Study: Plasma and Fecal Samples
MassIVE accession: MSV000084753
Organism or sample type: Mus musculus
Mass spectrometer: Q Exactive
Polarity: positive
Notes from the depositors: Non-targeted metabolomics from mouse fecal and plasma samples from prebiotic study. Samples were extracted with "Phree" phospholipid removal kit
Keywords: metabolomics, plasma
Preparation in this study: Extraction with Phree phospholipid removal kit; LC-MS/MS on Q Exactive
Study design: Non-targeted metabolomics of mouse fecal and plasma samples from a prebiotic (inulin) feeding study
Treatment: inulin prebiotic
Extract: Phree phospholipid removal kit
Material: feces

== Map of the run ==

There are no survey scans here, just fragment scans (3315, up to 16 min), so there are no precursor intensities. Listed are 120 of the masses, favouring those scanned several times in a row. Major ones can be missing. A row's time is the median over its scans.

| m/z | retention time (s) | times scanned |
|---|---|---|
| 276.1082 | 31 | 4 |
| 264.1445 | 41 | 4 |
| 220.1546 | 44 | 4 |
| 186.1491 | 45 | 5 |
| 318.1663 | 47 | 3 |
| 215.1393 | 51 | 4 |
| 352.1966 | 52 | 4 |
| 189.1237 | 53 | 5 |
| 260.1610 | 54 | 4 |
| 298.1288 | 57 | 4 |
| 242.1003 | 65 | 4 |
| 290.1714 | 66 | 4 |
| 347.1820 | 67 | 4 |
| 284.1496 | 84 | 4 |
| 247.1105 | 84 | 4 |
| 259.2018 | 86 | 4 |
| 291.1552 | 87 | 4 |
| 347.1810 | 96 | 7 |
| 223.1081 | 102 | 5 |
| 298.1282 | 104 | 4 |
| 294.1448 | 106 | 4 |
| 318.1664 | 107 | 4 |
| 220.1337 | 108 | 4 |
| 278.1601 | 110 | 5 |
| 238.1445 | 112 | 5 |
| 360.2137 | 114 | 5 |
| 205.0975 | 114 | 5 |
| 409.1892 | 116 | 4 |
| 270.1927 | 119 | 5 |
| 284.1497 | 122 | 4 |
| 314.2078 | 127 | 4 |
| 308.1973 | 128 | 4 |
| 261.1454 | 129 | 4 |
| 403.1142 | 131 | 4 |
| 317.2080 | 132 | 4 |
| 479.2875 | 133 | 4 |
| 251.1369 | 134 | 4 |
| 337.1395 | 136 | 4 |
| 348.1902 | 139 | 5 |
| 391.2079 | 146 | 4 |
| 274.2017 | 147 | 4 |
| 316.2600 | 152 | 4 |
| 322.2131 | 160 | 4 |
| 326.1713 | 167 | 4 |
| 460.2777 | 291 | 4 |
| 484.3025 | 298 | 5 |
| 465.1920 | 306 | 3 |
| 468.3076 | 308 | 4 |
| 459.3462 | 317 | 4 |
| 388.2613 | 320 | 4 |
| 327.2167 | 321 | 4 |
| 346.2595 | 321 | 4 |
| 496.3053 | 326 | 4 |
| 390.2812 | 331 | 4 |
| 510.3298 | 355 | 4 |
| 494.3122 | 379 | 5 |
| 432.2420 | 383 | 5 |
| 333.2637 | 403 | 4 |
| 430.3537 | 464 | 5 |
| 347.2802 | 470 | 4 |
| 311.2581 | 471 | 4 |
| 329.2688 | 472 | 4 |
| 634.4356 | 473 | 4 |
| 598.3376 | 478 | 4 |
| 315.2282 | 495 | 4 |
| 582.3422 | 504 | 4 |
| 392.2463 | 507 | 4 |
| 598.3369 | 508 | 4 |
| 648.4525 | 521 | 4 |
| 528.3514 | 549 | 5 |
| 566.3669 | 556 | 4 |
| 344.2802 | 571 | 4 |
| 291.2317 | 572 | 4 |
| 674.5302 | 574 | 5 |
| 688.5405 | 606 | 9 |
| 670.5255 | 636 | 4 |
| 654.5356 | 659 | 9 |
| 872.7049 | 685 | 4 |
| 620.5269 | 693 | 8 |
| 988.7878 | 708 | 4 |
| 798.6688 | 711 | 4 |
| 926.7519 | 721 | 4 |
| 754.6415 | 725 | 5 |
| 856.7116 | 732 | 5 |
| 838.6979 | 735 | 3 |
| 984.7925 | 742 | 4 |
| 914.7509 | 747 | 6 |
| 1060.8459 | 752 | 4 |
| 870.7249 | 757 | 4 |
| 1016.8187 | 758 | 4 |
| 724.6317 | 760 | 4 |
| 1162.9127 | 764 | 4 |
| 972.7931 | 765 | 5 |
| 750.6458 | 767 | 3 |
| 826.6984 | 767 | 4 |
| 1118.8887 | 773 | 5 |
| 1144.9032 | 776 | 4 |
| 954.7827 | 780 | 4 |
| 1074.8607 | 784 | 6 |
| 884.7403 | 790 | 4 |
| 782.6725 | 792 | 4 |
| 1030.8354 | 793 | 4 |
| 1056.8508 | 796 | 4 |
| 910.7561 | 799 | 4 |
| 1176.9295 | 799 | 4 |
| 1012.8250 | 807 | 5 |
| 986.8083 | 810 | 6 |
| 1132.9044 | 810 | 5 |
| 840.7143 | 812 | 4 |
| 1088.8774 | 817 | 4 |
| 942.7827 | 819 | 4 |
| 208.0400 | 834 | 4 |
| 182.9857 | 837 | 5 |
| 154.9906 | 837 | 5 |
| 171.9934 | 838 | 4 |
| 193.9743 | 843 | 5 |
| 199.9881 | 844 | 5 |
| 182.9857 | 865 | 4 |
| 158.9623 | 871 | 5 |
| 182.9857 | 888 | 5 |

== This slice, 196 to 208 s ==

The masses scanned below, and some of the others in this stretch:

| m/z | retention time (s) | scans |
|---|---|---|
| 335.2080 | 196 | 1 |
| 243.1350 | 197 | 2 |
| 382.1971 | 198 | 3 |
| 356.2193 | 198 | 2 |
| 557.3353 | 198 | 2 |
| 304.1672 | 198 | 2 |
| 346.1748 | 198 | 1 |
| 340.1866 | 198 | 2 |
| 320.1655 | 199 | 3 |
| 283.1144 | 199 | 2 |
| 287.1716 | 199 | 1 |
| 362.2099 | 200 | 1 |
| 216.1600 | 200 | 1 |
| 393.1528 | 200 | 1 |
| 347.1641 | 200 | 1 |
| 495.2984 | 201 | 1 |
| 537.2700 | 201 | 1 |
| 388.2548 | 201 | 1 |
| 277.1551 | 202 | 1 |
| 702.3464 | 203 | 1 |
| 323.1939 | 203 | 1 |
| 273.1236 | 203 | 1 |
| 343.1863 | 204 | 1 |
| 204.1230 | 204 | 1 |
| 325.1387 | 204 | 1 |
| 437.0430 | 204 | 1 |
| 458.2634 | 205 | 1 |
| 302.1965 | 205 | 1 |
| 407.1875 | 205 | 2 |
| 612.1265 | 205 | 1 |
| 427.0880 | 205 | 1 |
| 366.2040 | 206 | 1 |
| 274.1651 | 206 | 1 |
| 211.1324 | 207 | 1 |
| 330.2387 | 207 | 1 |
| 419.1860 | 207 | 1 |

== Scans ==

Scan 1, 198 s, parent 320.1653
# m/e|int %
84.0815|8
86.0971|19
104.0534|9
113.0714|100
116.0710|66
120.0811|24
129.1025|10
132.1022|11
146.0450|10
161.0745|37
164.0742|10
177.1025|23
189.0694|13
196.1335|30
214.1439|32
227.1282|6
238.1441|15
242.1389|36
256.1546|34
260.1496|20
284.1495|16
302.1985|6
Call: Tentative composition C13H26N3O4S+. This scan alone may not settle the call. Estimated probability 0.72.
Fragment ions:
- 84.0815: C5H10N+
- 86.0971: C5H12N+
- 104.0534: C4H10NS+
- 113.0714: C5H9N2O+
- 116.0710: C5H10NO2+
- 120.0811: C8H10N+
- 129.1025: C6H13N2O+
- 132.1022: C6H14NO2+
- 146.0450: C5H8NO4+
- 161.0745: C6H13N2OS+
- 164.0742: C6H14NO2S+
- 177.1025: C10H13N2O+
- 189.0694: C7H13N2O2S+
- 196.1335: C11H18NO2+
- 214.1439: C11H20NO3+
- 227.1282: C12H19O4+
- 238.1441: C13H20NO3+
- 242.1389: C12H20NO4+
- 256.1546: C13H22NO4+

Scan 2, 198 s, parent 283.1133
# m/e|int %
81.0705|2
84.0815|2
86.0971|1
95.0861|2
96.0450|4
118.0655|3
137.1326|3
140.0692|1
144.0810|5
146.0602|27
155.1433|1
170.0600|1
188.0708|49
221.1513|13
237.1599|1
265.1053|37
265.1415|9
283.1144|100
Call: Low-mass fragments fit 118.0655 C8H8N+, 96.0450 C5H6NO+.

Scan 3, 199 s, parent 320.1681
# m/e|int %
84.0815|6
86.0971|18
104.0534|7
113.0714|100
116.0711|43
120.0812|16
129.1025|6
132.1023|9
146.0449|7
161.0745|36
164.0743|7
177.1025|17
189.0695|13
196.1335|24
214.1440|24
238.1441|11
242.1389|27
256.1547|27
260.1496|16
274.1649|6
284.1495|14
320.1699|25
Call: Low-mass fragments fit 132.1023 C6H14NO2+, 129.1025 C6H13N2O+, 120.0812 C8H10N+, 116.0711 C5H10NO2+, 113.0714 C5H9N2O+, 86.0971 C5H12N+, 84.0815 C5H10N+. Often a marker: 120.0812 (phenylalanine immonium), 86.0971 (leucine or isoleucine immonium); isomers are possible.

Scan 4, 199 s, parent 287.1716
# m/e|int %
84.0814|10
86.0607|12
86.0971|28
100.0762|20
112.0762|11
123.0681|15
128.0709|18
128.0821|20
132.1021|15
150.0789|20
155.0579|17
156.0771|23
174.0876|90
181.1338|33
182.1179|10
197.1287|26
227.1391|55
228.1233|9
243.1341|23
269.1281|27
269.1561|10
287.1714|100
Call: Ion C12H23N4O4+, likely [M+H]+ of C12H22N4O4; structure open. Estimated probability 0.78. Likely class: Carboxylic acids and derivatives.
Fragment ions:
- 84.0814: C5H10N+
- 86.0607: C4H8NO+
- 86.0971: C5H12N+
- 100.0762: C5H10NO+
- 112.0762: C6H10NO+
- 123.0681: C7H9NO+•
- 128.0709: C6H10NO2+
- 128.0821: C5H10N3O+
- 132.1021: C6H14NO2+
- 150.0789: C8H10N2O+•
- 155.0579: C7H9NO3+•
- 156.0771: C6H10N3O2+
- 174.0876: C6H12N3O3+
- 181.1338: C10H17N2O+
- 182.1179: C10H16NO2+
- 197.1287: C10H17N2O2+
- 227.1391: C11H19N2O3+
- 228.1233: C11H18NO4+
- 243.1341: C11H19N2O4+
- 287.1714: C12H23N4O4+ precursor

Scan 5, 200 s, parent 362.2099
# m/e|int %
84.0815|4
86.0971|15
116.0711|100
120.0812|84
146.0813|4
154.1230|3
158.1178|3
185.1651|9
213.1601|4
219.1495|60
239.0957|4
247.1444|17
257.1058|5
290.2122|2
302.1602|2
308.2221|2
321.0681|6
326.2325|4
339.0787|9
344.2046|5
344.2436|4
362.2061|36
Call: Tentatively Phe-Val-Pro, CC(C)C(NC(=O)C(N)Cc1ccccc1)C(=O)N1CCCC1C(=O)O or a related isomer (C19H27N3O4, [M+H]+). Estimated probability 0.51. Likely class: Carboxylic acids and derivatives.
Fragment ions:
- 86.0971: C5H12N+
- 116.0711: C5H10NO2+
- 120.0812: C8H10N+
- 185.1651: C10H21N2O+
- 219.1495: C13H19N2O+
- 247.1444: C14H19N2O2+
- 362.2061: C19H28N3O4+ precursor
Structure candidates for C19H27N3O4 [M+H]+, most likely first:
- Phe-Val-Pro, CC(C)C(NC(=O)C(N)Cc1ccccc1)C(=O)N1CCCC1C(=O)O: 9%
- Val-Phe-Pro, CC(C)C(N)C(=O)NC(Cc1ccccc1)C(=O)N1CCCC1C(=O)O: 7%
- not listed: 84%

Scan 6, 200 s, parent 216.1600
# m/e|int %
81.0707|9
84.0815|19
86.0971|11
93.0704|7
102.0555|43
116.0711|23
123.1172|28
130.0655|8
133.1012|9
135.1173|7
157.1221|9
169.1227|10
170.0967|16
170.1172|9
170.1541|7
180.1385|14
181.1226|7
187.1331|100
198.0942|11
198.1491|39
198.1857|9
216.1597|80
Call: Ion C11H22NO3+, likely [M+H]+ of C11H21NO3; structure open. Estimated probability 0.72.
Fragment ions:
- 81.0707: C6H9+
- 84.0815: C5H10N+
- 86.0971: C5H12N+
- 93.0704: C7H9+
- 102.0555: C4H8NO2+
- 116.0711: C5H10NO2+
- 123.1172: C9H15+
- 133.1012: C10H13+
- 135.1173: C10H15+
- 157.1221: C9H17O2+
- 169.1227: C10H17O2+
- 170.1172: C9H16NO2+
- 170.1541: C10H20NO+
- 180.1385: C11H18NO+
- 181.1226: C11H17O2+
- 187.1331: C10H19O3+
- 198.1491: C11H20NO2+
- 216.1597: C11H22NO3+ precursor

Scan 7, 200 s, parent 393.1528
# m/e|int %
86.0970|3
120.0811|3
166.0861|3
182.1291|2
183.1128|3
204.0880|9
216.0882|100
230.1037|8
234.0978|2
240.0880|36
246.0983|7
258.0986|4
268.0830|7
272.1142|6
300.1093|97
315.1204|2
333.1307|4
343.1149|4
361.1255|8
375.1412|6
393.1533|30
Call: Tentatively COC(=O)NC(C(=O)OC)C(O)Cc1c(C)nc2n(C)c3nc[nH]c3c(=O)n12 (C16H20N6O6, [M+H]+). Estimated probability 0.66.
Fragment ions:
- 300.1093: C14H14N5O3+
- 333.1307: C14H17N6O4+
- 361.1255: C15H17N6O5+
- 375.1412: C16H19N6O5+
- 393.1533: C16H21N6O6+ precursor
Structure candidates for C16H20N6O6 [M+H]+, most likely first:
- COC(=O)NC(C(=O)OC)C(O)Cc1c(C)nc2n(C)c3nc[nH]c3c(=O)n12: 66%
- COC(=O)NC(CC(O)c1c(C)nc2n(C)c3nc[nH]c3c(=O)n12)C(=O)OC (in silico): 3%
- not listed: 31%

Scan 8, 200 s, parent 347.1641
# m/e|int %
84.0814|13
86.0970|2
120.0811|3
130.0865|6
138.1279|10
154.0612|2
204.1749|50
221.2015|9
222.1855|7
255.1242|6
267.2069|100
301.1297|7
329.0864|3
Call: Precursor loses SO3 to 267.2069. Formula candidates: C15H27N2O5S+ 0.53. The first would be C15H26N2O5S as [M+H]+. If C15H27N2O5S+: assigned product ions: 267.2069 C15H27N2O2+, 255.1242 C13H19O5+, 222.1855 C14H24NO+, 221.2015 C14H25N2+, 204.1749 C14H22N+, 138.1279 C9H16N+, 130.0865 C6H12NO2+, 84.0814 C5H10N+.

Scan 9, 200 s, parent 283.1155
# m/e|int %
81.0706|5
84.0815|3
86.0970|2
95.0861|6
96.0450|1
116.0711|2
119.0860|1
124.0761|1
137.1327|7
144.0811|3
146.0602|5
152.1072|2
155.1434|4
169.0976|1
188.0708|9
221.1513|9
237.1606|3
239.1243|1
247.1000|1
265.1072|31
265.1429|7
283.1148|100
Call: Tentative composition C12H20NaO6+.

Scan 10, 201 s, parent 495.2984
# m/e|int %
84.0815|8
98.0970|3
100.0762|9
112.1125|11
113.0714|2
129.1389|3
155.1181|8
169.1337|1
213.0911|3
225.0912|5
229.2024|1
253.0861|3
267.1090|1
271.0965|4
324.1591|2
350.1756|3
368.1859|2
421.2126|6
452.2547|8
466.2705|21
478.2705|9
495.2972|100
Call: Ion C28H39N4O4+, likely [M+H]+ of C28H38N4O4; structure open. Estimated probability 0.99. Likely class: Macrolactams.
Fragment ions:
- 84.0815: C5H10N+
- 98.0970: C6H12N+
- 100.0762: C5H10NO+
- 112.1125: C7H14N+
- 113.0714: C5H9N2O+
- 129.1389: C7H17N2+
- 155.1181: C8H15N2O+
- 169.1337: C9H17N2O+
- 213.0911: C14H13O2+
- 225.0912: C15H13O2+
- 229.2024: C11H25N4O+
- 253.0861: C16H13O3+
- 267.1090: C11H15N4O4+
- 271.0965: C16H15O4+
- 350.1756: C22H24NO3+
- 368.1859: C22H26NO4+
- 421.2126: C25H29N2O4+
- 452.2547: C26H34N3O4+
- 466.2705: C27H36N3O4+
- 478.2705: C28H36N3O4+
- 495.2972: C28H39N4O4+ precursor
Structure candidates for C28H38N4O4 [M+H]+, most likely first:
- O=C1CC2NCCCNCCCCN(CCCN1)C(=O)CCc1ccc(O)c(c1)Oc1ccc2cc1 (in silico): 18%
- not listed: 82%

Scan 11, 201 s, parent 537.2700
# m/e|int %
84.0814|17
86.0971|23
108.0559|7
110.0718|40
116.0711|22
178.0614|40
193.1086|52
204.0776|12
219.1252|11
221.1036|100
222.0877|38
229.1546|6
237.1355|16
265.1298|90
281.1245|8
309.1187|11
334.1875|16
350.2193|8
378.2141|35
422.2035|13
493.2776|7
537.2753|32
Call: Low-mass fragments fit 116.0711 C5H10NO2+, 110.0718 C5H8N3+, 108.0559 C5H6N3+, 86.0971 C5H12N+, 84.0814 C5H10N+. Often a marker: 110.0718 (histidine immonium), 86.0971 (leucine or isoleucine immonium), 84.0814 (lysine or pipecolate immonium); isomers are possible.

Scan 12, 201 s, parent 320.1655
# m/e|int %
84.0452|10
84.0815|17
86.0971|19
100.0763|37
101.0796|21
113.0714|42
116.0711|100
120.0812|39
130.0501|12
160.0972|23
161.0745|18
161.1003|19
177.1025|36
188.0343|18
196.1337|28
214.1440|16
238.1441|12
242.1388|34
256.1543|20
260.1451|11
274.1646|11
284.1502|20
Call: Tentative composition C13H26N3O4S+. This scan alone may not settle the call. Estimated probability 0.66.
Fragment ions:
- 84.0452: C4H6NO+
- 84.0815: C5H10N+
- 86.0971: C5H12N+
- 100.0763: C5H10NO+
- 113.0714: C5H9N2O+
- 116.0711: C5H10NO2+
- 120.0812: C8H10N+
- 130.0501: C5H8NO3+
- 160.0972: C7H14NO3+
- 161.0745: C6H13N2OS+
- 161.1003: C8H17OS+
- 177.1025: C10H13N2O+
- 196.1337: C11H18NO2+
- 214.1440: C11H20NO3+
- 238.1441: C13H20NO3+
- 242.1388: C12H20NO4+
- 256.1543: C13H22NO4+

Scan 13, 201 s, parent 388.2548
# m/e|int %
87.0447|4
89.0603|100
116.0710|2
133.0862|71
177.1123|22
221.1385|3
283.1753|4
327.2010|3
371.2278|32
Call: [M+NH4]+ of C16H34O9: Octaethylene glycol, OCCOCCOCCOCCOCCOCCOCCOCCO. Estimated probability 0.91. Likely class: Organooxygen compounds.
Fragment ions:
- 89.0603: C4H9O2+ (*CCOCCO)
- 133.0862: C6H13O3+ (*CCOCCOCCO)
- 177.1123: C8H17O4+ (*CCOCCOCCOCCO)
- 371.2278: C16H35O9+
Structure candidates for C16H34O9 [M+NH4]+, most likely first:
- Octaethylene glycol, OCCOCCOCCOCCOCCOCCOCCOCCO: 91%
- not listed: 9%

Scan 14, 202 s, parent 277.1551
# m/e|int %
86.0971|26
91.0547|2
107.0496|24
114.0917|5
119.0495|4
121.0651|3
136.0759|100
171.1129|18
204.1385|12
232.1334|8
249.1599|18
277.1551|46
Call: C15H20N2O3, seen as [M+H]+. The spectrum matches Cyclo(Tyr-Leu), CC(C)CC1NC(=O)C(Cc2ccc(O)cc2)NC1=O (MSI level 2). Isomers are not excluded.
Fragment ions:
- 86.0971: C5H12N+
- 91.0547: C7H7+
- 107.0496: C7H7O+
- 114.0917: C6H12NO+
- 119.0495: C8H7O+
- 121.0651: C8H9O+
- 136.0759: C8H10NO+
- 171.1129: C8H15N2O2+
- 204.1385: C13H18NO+
- 232.1334: C14H18NO2+
- 249.1599: C14H21N2O2+
- 277.1551: C15H21N2O3+ precursor

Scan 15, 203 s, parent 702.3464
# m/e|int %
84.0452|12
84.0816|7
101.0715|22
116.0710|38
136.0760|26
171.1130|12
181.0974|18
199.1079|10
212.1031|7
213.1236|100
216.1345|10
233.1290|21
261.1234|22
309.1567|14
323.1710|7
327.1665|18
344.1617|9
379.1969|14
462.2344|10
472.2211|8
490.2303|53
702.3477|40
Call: Low-mass fragments fit 171.1130 C8H15N2O2+, 136.0760 C8H10NO+, 116.0710 C5H10NO2+, 101.0715 C4H9N2O+, 84.0816 C5H10N+, 84.0452 C4H6NO+. Often a marker: 136.0760 (tyrosine immonium); isomers are possible. Formula candidates: C39H46F2N5O5+ 0.49.

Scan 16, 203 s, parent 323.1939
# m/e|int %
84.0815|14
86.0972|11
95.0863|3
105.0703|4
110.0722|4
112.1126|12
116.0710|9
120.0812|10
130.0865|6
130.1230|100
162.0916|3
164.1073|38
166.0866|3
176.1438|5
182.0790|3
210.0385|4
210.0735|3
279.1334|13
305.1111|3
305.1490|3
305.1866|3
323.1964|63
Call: Ion C15H28N2NaO4+, likely [M+Na]+ of C15H28N2O4; structure open. Another ion of the same compound would help confirm this. Estimated probability 0.81.
Fragment ions:
- 84.0815: C5H10N+
- 86.0972: C5H12N+
- 112.1126: C7H14N+
- 116.0710: C5H10NO2+
- 120.0812: C8H10N+
- 130.0865: C6H12NO2+
- 130.1230: C7H16NO+
- 164.1073: C10H14NO+
- 176.1438: C12H18N+
- 279.1334: C12H20N2NaO4+
- 323.1964: C15H28N2NaO4+ precursor

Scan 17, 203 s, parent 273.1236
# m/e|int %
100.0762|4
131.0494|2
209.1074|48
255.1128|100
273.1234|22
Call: Ion C15H17N2O3+, likely [M+H]+ of C15H16N2O3; structure open. Estimated probability 0.80.
Fragment ions:
- 100.0762: C5H10NO+
- 209.1074: C14H13N2+
- 255.1128: C15H15N2O2+
- 273.1234: C15H17N2O3+ precursor

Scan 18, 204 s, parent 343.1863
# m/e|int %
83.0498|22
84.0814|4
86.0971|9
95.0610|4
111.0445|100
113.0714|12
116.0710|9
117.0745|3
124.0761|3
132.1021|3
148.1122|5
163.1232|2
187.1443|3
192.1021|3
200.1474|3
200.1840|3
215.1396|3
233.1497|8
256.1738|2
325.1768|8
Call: Ion C16H27N2O6+, likely [M+H]+ of C16H26N2O6; structure open. Estimated probability 0.92.
Fragment ions:
- 83.0498: C5H7O+
- 84.0814: C5H10N+
- 86.0971: C5H12N+
- 111.0445: C6H7O2+
- 113.0714: C5H9N2O+
- 116.0710: C5H10NO2+
- 148.1122: C10H14N+
- 233.1497: C10H21N2O4+
- 325.1768: C16H25N2O5+

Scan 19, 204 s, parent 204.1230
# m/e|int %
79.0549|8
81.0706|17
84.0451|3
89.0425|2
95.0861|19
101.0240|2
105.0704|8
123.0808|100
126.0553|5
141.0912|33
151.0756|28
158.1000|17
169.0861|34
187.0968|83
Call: Composition C9H18NO4+; not identified further. Estimated probability 1.00.
Fragment ions:
- 79.0549: C6H7+
- 81.0706: C6H9+
- 95.0861: C7H11+
- 105.0704: C8H9+
- 123.0808: C8H11O+
- 141.0912: C8H13O2+
- 151.0756: C9H11O2+
- 169.0861: C9H13O3+
- 187.0968: C9H15O4+

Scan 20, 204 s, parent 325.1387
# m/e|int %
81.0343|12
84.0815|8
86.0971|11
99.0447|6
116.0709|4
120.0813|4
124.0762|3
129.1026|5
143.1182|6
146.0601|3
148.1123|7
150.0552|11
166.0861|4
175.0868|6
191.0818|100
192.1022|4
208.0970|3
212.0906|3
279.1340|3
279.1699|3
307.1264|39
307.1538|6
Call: Tentatively Quinoxalinedione + 2Methyl +, Cc1cc2[nH]c(=O)c(=O)n(CC(O)C(O)C(O)CO)c2cc1C (C15H20N2O6, [M+H]+). Estimated probability 0.63.
Fragment ions:
- 81.0343: C5H5O+
- 84.0815: C5H10N+
- 86.0971: C5H12N+
- 99.0447: C5H7O2+
- 129.1026: C6H13N2O+
- 143.1182: C7H15N2O+
- 148.1123: C10H14N+
- 150.0552: C8H8NO2+
- 166.0861: C9H12NO2+
- 175.0868: C10H11N2O+
- 191.0818: C10H11N2O2+
- 192.1022: C11H14NO2+
Structure candidates for C15H20N2O6 [M+H]+, most likely first:
- Quinoxalinedione + 2Methyl +, Cc1cc2[nH]c(=O)c(=O)n(CC(O)C(O)C(O)CO)c2cc1C: 63%
- not listed: 37%

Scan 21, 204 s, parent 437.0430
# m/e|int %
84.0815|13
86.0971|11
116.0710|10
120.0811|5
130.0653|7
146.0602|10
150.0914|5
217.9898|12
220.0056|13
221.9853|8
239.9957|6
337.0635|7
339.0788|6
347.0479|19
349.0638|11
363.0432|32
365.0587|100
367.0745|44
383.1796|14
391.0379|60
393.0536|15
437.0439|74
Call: Precursor loses CO2 to 393.0536, CH2O2 to 391.0379, C2H2O3 to 363.0432. Low-mass fragments fit 130.0653 C9H8N+, 120.0811 C8H10N+, 116.0710 C5H10NO2+, 86.0971 C5H12N+, 84.0815 C5H10N+.

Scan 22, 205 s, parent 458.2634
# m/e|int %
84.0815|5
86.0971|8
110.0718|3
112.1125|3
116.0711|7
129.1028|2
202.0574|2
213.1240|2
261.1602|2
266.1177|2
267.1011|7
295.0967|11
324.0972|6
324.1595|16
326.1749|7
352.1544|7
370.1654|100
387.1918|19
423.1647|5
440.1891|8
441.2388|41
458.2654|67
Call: Precursor loses NH3 to 441.2388. Low-mass fragments fit 116.0711 C5H10NO2+, 86.0971 C5H12N+, 84.0815 C5H10N+. Formula candidates: C25H36N3O5+ 0.40.

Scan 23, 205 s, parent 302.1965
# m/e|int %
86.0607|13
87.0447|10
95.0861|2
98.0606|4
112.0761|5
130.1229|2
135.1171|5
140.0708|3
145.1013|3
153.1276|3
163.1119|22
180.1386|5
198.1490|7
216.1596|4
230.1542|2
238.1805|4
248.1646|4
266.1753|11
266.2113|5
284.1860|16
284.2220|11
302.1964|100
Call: Ion C15H28NO5+, likely [M+H]+ of C15H27NO5; structure open. Estimated probability 0.91.
Fragment ions:
- 86.0607: C4H8NO+
- 87.0447: C4H7O2+
- 95.0861: C7H11+
- 98.0606: C5H8NO+
- 112.0761: C6H10NO+
- 130.1229: C7H16NO+
- 135.1171: C10H15+
- 140.0708: C7H10NO2+
- 145.1013: C11H13+
- 153.1276: C10H17O+
- 163.1119: C11H15O+
- 180.1386: C11H18NO+
- 198.1490: C11H20NO2+
- 216.1596: C11H22NO3+
- 230.1542: C15H20NO+
- 238.1805: C14H24NO2+
- 248.1646: C15H22NO2+
- 266.1753: C15H24NO3+
- 284.1860: C15H26NO4+
- 302.1964: C15H28NO5+ precursor

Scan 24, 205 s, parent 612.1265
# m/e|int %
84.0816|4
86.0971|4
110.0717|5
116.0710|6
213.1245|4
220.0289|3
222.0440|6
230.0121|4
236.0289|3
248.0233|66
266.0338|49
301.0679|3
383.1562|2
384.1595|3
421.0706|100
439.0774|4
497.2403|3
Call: Low-mass fragments fit 116.0710 C5H10NO2+, 110.0717 C5H8N3+.

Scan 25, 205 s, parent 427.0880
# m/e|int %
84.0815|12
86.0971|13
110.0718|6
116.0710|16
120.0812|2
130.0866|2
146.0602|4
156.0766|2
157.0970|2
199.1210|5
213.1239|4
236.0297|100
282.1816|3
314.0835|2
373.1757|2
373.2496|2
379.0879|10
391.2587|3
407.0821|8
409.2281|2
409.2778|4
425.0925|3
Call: Low-mass fragments fit 116.0710 C5H10NO2+, 110.0718 C5H8N3+, 86.0971 C5H12N+, 84.0815 C5H10N+. Formula candidates: C11H19N6O10S+ 0.21.

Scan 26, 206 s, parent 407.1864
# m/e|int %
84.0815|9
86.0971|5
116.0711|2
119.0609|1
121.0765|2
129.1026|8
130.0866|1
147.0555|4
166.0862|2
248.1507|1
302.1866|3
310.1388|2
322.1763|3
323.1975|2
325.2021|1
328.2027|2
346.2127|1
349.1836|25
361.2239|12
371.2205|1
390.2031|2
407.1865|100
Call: Low-mass fragments fit 129.1026 C6H13N2O+, 121.0765 C7H9N2+, 116.0711 C5H10NO2+, 86.0971 C5H12N+, 84.0815 C5H10N+. Often a marker: 86.0971 (leucine or isoleucine immonium), 84.0815 (lysine or pipecolate immonium); isomers are possible.

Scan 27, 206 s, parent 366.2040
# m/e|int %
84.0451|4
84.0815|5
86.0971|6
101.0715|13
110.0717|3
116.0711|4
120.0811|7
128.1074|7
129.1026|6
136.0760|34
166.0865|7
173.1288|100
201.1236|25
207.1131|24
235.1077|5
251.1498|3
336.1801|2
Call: Tentatively Thr-Val-Phe, CC(C)C(NC(=O)C(N)C(C)O)C(=O)NC(Cc1ccccc1)C(=O)O or a related isomer (C18H27N3O5, [M+H]+). Estimated probability 0.58.
Fragment ions:
- 84.0815: C5H10N+
- 86.0971: C5H12N+
- 101.0715: C4H9N2O+
- 120.0811: C8H10N+
- 128.1074: C7H14NO+
- 129.1026: C6H13N2O+
- 136.0760: C8H10NO+
- 166.0865: C9H12NO2+
- 173.1288: C8H17N2O2+
- 201.1236: C9H17N2O3+
- 207.1131: C11H15N2O2+
- 235.1077: C12H15N2O3+

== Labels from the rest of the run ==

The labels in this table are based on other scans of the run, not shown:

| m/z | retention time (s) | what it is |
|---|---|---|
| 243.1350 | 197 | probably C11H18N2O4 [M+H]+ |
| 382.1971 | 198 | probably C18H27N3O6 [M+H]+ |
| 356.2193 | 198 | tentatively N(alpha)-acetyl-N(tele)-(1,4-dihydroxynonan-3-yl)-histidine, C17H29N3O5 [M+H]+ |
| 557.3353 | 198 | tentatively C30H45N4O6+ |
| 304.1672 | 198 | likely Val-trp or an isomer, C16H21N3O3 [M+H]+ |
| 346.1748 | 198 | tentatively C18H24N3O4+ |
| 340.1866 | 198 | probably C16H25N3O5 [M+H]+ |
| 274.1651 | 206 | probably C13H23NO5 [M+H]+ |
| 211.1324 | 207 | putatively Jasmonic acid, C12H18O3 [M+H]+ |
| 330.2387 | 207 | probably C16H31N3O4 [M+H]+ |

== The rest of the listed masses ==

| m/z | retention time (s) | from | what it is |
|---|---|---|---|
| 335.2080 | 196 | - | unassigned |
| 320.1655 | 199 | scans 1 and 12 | tentatively C13H26N3O4S+ |
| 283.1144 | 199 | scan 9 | tentatively C12H20NaO6+ |
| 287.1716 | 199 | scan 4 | probably C12H22N4O4 [M+H]+ |
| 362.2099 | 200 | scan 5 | tentatively Phe-Val-Pro or an isomer, C19H27N3O4 [M+H]+ |
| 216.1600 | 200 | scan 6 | probably C11H21NO3 [M+H]+ |
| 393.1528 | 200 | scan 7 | tentatively COC(=O)NC(C(=O)OC)C(O)Cc1c(C)nc2n(C)c3nc[nH]c3c(=O)n12, C16H20N6O6 [M+H]+ |
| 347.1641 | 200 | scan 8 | unassigned |
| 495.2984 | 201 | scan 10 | probably C28H38N4O4 [M+H]+ |
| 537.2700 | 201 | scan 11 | unassigned |
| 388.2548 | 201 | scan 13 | Octaethylene glycol, C16H34O9 [M+NH4]+, usually a lab contaminant |
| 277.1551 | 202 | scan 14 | putatively Cyclo(Tyr-Leu) or an isomer, C15H20N2O3 [M+H]+ |
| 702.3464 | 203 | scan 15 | unassigned |
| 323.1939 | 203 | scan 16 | probably C15H28N2O4 [M+Na]+ |
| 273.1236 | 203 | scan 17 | probably C15H16N2O3 [M+H]+ |
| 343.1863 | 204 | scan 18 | probably C16H26N2O6 [M+H]+ |
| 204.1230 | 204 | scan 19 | C9H18NO4+ |
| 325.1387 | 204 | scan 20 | tentatively Quinoxalinedione + 2Methyl +, C15H20N2O6 [M+H]+ |
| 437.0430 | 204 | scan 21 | unassigned |
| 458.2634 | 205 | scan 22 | unassigned |
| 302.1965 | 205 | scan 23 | probably C15H27NO5 [M+H]+ |
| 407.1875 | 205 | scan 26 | unassigned |
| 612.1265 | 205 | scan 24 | unassigned |
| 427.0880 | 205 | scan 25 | unassigned |
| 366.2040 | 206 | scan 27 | tentatively Thr-Val-Phe or an isomer, C18H27N3O5 [M+H]+ |
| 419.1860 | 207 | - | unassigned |